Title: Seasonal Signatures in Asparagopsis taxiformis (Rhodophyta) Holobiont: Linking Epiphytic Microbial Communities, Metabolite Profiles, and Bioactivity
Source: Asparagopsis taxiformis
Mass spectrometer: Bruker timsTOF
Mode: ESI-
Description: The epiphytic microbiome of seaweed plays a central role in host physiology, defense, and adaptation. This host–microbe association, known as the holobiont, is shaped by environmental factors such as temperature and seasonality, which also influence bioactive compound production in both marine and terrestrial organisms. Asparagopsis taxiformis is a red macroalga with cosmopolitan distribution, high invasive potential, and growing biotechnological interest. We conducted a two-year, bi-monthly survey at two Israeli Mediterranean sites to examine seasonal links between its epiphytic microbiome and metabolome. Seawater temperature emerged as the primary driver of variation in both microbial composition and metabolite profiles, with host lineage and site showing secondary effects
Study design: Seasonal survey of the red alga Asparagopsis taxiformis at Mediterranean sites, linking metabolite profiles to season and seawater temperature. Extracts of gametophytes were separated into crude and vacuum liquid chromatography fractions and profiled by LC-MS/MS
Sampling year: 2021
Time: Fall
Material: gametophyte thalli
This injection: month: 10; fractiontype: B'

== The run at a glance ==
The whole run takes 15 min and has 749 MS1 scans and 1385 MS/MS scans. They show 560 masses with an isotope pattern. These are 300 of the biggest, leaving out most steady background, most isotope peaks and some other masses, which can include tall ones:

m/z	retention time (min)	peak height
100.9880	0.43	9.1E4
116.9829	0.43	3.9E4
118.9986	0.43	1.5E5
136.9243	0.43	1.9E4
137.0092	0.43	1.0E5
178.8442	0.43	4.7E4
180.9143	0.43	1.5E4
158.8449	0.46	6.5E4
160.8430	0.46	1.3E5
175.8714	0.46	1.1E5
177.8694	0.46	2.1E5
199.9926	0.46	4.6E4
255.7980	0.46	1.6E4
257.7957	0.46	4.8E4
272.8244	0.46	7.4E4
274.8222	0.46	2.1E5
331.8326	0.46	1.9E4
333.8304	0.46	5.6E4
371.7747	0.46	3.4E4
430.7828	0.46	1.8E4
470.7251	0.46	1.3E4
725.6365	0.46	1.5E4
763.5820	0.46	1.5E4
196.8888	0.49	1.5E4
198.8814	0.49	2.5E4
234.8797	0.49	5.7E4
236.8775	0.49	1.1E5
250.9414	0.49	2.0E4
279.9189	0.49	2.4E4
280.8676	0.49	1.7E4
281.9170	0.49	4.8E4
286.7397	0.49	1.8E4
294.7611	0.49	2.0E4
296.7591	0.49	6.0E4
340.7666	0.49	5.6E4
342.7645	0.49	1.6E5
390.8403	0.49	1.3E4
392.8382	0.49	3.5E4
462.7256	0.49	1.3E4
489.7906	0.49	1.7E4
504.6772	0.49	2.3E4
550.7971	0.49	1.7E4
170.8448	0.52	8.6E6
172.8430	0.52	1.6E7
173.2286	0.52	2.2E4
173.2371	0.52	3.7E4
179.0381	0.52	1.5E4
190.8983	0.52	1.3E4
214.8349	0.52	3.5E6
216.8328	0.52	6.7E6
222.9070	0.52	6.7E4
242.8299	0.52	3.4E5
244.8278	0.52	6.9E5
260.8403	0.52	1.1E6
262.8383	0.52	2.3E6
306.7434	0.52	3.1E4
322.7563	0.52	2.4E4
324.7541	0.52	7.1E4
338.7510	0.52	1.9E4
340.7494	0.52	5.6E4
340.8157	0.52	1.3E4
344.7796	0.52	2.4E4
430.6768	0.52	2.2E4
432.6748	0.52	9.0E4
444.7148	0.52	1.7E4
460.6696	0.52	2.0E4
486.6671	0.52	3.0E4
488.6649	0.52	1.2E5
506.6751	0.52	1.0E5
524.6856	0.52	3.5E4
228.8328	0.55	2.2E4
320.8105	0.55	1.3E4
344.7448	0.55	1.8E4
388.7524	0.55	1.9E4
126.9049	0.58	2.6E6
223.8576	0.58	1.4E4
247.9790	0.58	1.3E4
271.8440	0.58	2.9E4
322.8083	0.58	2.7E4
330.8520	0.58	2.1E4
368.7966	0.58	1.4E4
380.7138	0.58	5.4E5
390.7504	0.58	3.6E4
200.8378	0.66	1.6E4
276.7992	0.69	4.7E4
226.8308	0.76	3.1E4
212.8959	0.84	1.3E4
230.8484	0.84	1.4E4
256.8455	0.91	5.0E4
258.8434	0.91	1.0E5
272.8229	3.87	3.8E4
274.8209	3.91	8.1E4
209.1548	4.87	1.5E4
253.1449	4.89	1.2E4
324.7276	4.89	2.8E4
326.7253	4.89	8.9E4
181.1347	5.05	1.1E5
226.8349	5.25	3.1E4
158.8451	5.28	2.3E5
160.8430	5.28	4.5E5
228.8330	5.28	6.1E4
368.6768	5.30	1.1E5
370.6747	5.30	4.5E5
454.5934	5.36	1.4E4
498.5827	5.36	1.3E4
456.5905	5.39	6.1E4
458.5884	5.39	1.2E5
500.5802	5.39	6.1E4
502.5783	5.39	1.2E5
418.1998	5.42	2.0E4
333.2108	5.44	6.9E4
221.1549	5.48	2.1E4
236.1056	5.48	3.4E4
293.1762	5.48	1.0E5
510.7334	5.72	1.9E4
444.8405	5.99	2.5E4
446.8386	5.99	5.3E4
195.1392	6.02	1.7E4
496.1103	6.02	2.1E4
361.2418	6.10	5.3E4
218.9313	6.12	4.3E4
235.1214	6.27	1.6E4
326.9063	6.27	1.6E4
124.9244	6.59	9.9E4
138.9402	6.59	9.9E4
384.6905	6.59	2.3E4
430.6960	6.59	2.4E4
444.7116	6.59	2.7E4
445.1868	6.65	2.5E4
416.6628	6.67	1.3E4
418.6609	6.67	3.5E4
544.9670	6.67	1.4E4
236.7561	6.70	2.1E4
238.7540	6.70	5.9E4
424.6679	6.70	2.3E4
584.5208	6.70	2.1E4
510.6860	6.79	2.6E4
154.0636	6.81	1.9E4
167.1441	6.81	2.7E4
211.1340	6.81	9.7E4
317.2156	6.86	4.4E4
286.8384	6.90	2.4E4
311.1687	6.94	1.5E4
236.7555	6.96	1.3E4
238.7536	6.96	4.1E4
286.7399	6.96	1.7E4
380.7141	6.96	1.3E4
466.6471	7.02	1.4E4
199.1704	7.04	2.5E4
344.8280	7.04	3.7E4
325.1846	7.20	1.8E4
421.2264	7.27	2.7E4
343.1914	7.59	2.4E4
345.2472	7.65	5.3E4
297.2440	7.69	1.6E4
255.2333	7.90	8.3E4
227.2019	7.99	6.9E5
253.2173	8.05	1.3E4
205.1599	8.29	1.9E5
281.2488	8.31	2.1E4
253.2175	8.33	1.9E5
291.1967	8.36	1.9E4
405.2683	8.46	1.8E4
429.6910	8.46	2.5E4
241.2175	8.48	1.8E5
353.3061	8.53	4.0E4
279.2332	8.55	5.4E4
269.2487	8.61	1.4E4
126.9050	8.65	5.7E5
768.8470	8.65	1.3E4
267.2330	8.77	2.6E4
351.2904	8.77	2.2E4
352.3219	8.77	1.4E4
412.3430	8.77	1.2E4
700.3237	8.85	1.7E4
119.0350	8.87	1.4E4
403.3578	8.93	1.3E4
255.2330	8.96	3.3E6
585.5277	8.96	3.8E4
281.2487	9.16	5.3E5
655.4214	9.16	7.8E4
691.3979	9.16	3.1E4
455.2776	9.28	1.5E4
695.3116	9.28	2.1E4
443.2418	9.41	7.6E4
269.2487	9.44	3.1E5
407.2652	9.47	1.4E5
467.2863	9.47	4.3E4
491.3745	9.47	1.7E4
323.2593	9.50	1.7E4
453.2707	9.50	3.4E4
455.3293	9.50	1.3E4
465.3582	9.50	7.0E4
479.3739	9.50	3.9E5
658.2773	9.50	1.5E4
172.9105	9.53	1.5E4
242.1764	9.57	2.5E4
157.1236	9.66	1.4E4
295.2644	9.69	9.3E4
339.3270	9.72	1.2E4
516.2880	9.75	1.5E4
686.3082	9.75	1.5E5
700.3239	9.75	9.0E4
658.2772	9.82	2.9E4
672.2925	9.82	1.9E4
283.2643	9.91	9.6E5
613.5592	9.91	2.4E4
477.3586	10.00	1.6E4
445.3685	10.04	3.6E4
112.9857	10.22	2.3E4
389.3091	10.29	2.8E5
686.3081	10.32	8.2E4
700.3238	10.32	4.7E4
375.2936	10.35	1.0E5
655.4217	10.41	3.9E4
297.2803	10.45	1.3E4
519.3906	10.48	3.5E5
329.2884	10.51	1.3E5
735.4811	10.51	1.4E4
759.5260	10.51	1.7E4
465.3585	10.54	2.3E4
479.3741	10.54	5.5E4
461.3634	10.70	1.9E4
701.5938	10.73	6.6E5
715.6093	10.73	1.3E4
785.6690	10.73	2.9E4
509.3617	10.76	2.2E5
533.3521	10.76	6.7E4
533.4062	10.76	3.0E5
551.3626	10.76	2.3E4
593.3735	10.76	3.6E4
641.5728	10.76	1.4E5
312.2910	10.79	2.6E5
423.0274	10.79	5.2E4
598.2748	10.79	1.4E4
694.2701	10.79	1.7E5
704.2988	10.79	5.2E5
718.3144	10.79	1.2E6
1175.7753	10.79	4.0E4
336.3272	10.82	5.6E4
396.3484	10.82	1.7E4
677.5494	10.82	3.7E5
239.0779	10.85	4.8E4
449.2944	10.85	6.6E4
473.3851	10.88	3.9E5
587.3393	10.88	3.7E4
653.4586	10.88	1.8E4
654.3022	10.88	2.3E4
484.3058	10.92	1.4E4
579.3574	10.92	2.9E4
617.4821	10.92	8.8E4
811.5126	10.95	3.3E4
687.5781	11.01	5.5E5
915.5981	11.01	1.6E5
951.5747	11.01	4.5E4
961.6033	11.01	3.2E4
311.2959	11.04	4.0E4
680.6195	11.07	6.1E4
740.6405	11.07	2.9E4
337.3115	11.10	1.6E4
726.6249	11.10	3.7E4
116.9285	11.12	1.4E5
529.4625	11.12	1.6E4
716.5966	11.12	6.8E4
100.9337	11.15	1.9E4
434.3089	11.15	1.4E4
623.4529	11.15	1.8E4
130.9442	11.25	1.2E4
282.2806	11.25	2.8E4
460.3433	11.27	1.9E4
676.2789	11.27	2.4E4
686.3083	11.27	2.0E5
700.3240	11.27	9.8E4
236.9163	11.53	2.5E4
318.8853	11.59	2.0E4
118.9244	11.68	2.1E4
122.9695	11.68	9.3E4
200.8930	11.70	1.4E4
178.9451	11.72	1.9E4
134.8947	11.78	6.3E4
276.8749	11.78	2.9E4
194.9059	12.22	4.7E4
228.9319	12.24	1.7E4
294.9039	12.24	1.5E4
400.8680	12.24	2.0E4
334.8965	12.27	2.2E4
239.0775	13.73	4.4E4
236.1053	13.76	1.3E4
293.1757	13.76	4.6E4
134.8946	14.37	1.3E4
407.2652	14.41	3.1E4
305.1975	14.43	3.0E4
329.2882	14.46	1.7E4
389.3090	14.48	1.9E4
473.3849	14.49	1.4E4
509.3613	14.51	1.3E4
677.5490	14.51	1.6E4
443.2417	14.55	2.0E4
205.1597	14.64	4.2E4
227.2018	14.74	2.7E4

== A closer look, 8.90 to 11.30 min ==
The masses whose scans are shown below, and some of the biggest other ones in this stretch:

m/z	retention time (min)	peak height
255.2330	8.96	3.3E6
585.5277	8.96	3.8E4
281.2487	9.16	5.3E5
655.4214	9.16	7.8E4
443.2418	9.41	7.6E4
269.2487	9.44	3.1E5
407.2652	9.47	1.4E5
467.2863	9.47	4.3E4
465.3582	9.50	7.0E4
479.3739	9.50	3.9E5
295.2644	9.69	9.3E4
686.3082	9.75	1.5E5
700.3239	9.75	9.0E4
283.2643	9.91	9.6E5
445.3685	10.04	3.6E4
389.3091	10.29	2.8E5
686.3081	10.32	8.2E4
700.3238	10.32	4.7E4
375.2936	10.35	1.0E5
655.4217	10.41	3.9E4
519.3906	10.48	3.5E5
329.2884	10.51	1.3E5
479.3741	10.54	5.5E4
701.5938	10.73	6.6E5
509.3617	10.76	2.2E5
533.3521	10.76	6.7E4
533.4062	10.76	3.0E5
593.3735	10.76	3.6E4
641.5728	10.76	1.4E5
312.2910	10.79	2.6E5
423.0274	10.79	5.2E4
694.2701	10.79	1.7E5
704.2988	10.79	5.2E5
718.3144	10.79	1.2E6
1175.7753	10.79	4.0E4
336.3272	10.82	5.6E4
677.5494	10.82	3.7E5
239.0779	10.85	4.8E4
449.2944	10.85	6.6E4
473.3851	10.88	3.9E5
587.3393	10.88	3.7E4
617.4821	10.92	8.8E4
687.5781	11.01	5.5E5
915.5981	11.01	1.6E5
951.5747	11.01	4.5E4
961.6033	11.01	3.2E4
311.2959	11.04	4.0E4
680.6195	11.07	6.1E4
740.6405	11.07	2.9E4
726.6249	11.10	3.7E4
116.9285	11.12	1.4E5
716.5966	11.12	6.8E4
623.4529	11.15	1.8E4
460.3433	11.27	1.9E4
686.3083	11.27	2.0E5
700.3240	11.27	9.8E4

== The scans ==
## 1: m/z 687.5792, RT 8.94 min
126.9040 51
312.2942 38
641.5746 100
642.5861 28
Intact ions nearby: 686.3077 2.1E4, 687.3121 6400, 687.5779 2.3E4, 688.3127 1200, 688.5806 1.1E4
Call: Tentative composition C40H79O8-. A better scan would help confirm this.

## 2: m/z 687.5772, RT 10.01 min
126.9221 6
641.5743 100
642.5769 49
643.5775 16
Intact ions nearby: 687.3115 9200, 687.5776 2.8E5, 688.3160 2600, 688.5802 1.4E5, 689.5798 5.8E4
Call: Likely inorganic or metal-containing ion.

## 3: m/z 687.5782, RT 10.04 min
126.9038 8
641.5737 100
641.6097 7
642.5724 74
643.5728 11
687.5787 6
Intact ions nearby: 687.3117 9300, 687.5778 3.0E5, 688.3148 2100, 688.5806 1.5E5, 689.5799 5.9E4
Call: Likely inorganic or metal-containing ion.

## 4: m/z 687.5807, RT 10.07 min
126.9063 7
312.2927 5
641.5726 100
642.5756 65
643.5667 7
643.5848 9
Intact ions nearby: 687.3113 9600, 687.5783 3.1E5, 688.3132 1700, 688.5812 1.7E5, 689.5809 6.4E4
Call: Likely inorganic or metal-containing ion.

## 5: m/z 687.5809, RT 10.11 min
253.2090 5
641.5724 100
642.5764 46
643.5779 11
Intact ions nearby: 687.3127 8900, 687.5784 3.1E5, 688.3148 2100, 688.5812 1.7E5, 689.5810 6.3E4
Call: Likely inorganic or metal-containing ion.

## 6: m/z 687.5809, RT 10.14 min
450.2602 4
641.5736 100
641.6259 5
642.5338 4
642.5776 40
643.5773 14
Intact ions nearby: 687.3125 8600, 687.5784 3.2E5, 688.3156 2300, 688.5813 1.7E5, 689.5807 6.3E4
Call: Likely inorganic or metal-containing ion.

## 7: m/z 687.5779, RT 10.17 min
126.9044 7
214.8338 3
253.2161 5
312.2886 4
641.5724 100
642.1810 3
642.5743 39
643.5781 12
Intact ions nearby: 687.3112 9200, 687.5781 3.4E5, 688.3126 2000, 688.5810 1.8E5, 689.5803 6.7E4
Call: Likely inorganic or metal-containing ion.

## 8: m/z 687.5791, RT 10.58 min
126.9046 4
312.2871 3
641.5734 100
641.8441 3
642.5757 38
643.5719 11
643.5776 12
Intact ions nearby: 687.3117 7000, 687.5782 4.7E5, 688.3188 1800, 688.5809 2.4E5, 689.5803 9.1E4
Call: Likely inorganic or metal-containing ion.

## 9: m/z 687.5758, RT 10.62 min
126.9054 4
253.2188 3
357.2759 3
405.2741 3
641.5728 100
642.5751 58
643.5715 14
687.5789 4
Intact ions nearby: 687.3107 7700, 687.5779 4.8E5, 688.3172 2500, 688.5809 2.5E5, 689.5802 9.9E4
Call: Likely inorganic or metal-containing ion.

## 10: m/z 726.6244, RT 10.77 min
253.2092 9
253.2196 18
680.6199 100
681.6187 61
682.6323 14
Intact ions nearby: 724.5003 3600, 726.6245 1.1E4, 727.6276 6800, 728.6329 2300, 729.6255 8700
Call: Ion formula C43H84NO7-; adduct and structure open. Likely class: Sphingolipids. A better scan would help confirm this.
Annotated peaks: 680.6199: C42H82NO5- loss of CH2O2

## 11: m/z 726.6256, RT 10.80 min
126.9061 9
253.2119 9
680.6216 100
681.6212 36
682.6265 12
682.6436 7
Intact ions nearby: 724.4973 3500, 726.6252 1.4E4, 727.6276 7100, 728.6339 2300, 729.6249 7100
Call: Ion formula C43H84NO7-; adduct and structure open. Likely class: Sphingolipids. A better scan would help confirm this.
Annotated peaks: 680.6216: C42H82NO5- loss of CH2O2

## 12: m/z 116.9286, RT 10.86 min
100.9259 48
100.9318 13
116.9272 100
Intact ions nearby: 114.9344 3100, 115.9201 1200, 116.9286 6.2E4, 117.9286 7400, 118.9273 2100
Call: Likely inorganic or metal-containing ion. A better scan would help confirm this.

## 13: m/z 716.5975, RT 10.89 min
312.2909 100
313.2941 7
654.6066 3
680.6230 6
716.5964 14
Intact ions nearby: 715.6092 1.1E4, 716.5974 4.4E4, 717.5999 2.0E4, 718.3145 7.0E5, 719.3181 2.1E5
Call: Appears at about the same time as scan 10, and the two masses fit one molecule, C42H83NO5, as [M+HCOO]- there and [M+Cl]- here. So this ion is probably C42H83ClNO5-.
Annotated peaks: 312.2909: C19H38NO2- | 680.6230: C42H82NO5- loss of HCl | 716.5964: precursor

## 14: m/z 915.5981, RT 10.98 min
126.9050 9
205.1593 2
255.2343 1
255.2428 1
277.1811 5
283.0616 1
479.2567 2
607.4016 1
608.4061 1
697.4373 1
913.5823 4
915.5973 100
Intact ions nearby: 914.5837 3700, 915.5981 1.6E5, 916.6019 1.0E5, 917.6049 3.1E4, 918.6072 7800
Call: Tentative composition C56H83O10-. A better scan would help confirm this.

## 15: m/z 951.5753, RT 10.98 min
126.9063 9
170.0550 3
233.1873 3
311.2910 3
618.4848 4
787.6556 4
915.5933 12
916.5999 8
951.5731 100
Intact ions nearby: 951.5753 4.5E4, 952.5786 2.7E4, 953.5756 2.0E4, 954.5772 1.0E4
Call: Appears at about the same time as scan 14, and the two masses fit one molecule, C56H84O10, as [M-H]- there and [M+Cl]- here. That would make the ion C56H84ClO10-.

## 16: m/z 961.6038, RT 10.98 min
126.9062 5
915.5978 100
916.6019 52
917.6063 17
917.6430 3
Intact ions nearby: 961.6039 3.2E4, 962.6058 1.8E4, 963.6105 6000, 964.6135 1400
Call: Elutes with scan 14, and together they fit one molecule, C56H84O10, as [M-H]- there and [M+HCOO]- here. From this scan alone: Tentative composition C50H90O15P-.
Annotated peaks: 915.5978: C49H88O13P- loss of CH2O2 | 916.6019: C49H89O13P-•

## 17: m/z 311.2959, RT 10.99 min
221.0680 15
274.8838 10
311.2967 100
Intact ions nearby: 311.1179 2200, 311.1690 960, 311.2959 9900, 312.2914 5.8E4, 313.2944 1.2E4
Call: Ion formula C20H39O2-; adduct and structure open. A better scan would help confirm this.

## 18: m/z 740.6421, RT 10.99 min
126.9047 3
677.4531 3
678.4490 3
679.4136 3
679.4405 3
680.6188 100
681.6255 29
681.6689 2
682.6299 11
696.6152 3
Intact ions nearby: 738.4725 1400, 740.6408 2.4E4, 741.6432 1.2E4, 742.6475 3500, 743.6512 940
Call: [M+CH3COO]- of Cer 42:1;O4, C42H83NO5.
Annotated peaks: 680.6188: C42H82NO5- loss of C2H4O2

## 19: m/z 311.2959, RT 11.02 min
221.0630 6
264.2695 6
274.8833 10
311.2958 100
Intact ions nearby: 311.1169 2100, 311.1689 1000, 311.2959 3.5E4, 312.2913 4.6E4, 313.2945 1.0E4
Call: Ion formula C20H39O2-; adduct and structure open. A better scan would help confirm this.

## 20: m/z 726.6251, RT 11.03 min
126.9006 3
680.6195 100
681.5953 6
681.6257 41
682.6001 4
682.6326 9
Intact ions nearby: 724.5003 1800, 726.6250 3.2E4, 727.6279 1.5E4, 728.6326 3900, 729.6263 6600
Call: Elutes with scan 18, and the two masses fit one molecule, C42H83NO5, as [M+CH3COO]- there and [M+HCOO]- here. That would make the ion C43H84NO7-.
Annotated peaks: 680.6195: C42H82NO5- loss of CH2O2 | 682.6001: C41H80NO6- loss of C2H4O

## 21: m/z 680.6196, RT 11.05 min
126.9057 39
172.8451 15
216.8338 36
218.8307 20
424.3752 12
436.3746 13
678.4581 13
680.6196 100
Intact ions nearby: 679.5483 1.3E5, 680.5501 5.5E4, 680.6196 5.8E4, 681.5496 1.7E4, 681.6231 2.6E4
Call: Appears at about the same time as scan 18, and the two masses fit one molecule, C42H83NO5, as [M+CH3COO]- there and [M-H]- here. So this ion is probably C42H82NO5-.

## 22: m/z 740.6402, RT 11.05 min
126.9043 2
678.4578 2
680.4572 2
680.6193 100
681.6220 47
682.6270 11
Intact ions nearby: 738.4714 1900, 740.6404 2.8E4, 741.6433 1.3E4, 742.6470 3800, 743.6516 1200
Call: Tentative composition C44H86NO7-. This ion alone may not settle the call.
Annotated peaks: 680.6193: C42H82NO5- loss of C2H4O2

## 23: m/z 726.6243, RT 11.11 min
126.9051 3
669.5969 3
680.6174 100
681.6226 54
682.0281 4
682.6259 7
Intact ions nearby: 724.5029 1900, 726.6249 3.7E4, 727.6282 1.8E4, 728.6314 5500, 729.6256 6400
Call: Elutes with scan 18, and together they fit one molecule, C42H83NO5, as [M+CH3COO]- there and [M+HCOO]- here. That would make the ion C43H84NO7-.
Annotated peaks: 680.6174: C42H82NO5- loss of CH2O2

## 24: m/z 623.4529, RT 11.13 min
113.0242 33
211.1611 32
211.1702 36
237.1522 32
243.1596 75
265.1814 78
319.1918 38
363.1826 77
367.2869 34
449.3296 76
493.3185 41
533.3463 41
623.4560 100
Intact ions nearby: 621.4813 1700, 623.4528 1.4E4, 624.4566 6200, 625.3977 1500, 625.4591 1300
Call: C36H63O8-; most likely C36H64O8 as [M-H]-. No structure assigned.
Annotated peaks: 113.0242: C5H5O3- | 211.1702: C13H23O2- | 243.1596: C13H23O4- | 265.1814: C16H25O3- | 319.1918: C19H27O4- | 367.2869: C22H39O4- | 493.3185: C28H45O7- | 623.4560: precursor

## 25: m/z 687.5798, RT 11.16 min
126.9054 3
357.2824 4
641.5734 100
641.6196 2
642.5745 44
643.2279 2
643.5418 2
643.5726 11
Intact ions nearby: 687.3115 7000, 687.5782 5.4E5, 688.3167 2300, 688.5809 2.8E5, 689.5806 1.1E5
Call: Likely inorganic or metal-containing ion.

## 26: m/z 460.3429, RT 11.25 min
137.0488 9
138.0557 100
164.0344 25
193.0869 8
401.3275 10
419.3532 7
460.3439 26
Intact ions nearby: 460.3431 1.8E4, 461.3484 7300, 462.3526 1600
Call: Tentative composition C28H46NO4-.
Candidates for C28H47NO4 [M-H]-, with the chance of each: CC(=CCOC(=O)CCC1=C(C)C(O)=NC1=O)CCCC(C)CCCC(C)CCCC(C)C 0.45 | not listed 0.55
Annotated peaks: 138.0557: C7H8NO2- | 164.0344: C8H6NO3- | 193.0869: C11H13O3- | 460.3439: precursor

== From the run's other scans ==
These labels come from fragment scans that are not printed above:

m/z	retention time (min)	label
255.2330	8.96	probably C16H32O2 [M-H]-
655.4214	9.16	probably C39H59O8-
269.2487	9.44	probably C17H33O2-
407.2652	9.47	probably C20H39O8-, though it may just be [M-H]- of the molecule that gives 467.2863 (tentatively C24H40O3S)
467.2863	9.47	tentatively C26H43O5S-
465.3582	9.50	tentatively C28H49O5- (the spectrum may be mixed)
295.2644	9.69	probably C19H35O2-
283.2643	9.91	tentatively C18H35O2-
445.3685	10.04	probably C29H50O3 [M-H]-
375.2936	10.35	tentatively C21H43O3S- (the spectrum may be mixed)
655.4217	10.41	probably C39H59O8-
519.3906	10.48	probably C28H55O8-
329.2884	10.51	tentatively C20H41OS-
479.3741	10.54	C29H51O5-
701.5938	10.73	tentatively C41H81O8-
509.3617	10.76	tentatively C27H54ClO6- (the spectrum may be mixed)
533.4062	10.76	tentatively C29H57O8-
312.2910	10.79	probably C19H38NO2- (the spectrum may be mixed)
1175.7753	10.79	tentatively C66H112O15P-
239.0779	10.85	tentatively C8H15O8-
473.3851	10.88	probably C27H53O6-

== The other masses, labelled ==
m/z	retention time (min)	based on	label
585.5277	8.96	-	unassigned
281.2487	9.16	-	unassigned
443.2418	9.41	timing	probably [M+Cl]- of the molecule that gives 467.2863 (tentatively C24H40O3S)
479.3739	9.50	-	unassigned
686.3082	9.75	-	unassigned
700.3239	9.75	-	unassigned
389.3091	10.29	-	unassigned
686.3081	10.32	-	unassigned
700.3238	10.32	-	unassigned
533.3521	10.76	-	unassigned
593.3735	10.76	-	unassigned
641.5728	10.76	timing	probably [M-H]- of the molecule that gives 701.5938 (tentatively C39H78O6)
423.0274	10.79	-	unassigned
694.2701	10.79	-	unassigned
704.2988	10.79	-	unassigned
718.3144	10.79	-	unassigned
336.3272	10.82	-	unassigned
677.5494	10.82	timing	probably [M+Cl]- of the molecule that gives 701.5938 (tentatively C39H78O6)
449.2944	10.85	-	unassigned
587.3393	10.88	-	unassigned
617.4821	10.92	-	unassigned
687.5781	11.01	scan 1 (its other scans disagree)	tentatively C40H79O8-
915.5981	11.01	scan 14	tentatively C56H83O10-, which with 951.5747 fits [M-H]- of C56H84O10
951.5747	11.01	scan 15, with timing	probably [M+Cl]- of the molecule that gives 915.5981 (tentatively C56H84O10)
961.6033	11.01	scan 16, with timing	tentatively C50H90O15P-, though it may just be [M+HCOO]- of the molecule that gives 915.5981 (tentatively C56H84O10)
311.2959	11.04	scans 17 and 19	probably C20H39O2-
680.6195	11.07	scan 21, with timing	probably [M-H]- of the molecule that gives 740.6405 (Cer 42:1;O4)
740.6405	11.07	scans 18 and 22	Cer 42:1;O4, C42H83NO5 [M+CH3COO]-
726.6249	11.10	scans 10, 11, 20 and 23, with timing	probably [M+HCOO]- of the molecule that gives 740.6405 (Cer 42:1;O4)
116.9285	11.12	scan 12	probably an inorganic or metal-containing ion
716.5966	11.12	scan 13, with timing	probably [M+Cl]- of the molecule that gives 740.6405 (Cer 42:1;O4)
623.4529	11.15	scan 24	probably C36H64O8 [M-H]-
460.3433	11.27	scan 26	tentatively C28H46NO4-
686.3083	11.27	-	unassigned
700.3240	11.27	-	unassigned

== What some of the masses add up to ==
- At 9.47 min, 2 masses probably come from one molecule, C24H40O3S: 467.2863 [M+CH3COO]- and 443.2418 [M+Cl]-.
- At 10.73 min, 3 masses probably come from one molecule, C39H78O6: 701.5938 [M+CH3COO]-, 641.5728 [M-H]- and 677.5494 [M+Cl]-.
- At 11.01 min, 2 masses probably come from one molecule, C56H84O10: 915.5981 [M-H]- and 951.5747 [M+Cl]-.
- At 11.07 min, 4 masses probably come from one molecule, Cer 42:1;O4 (C42H83NO5): 740.6405 [M+CH3COO]-, 680.6195 [M-H]-, 726.6249 [M+HCOO]- and 716.5966 [M+Cl]-.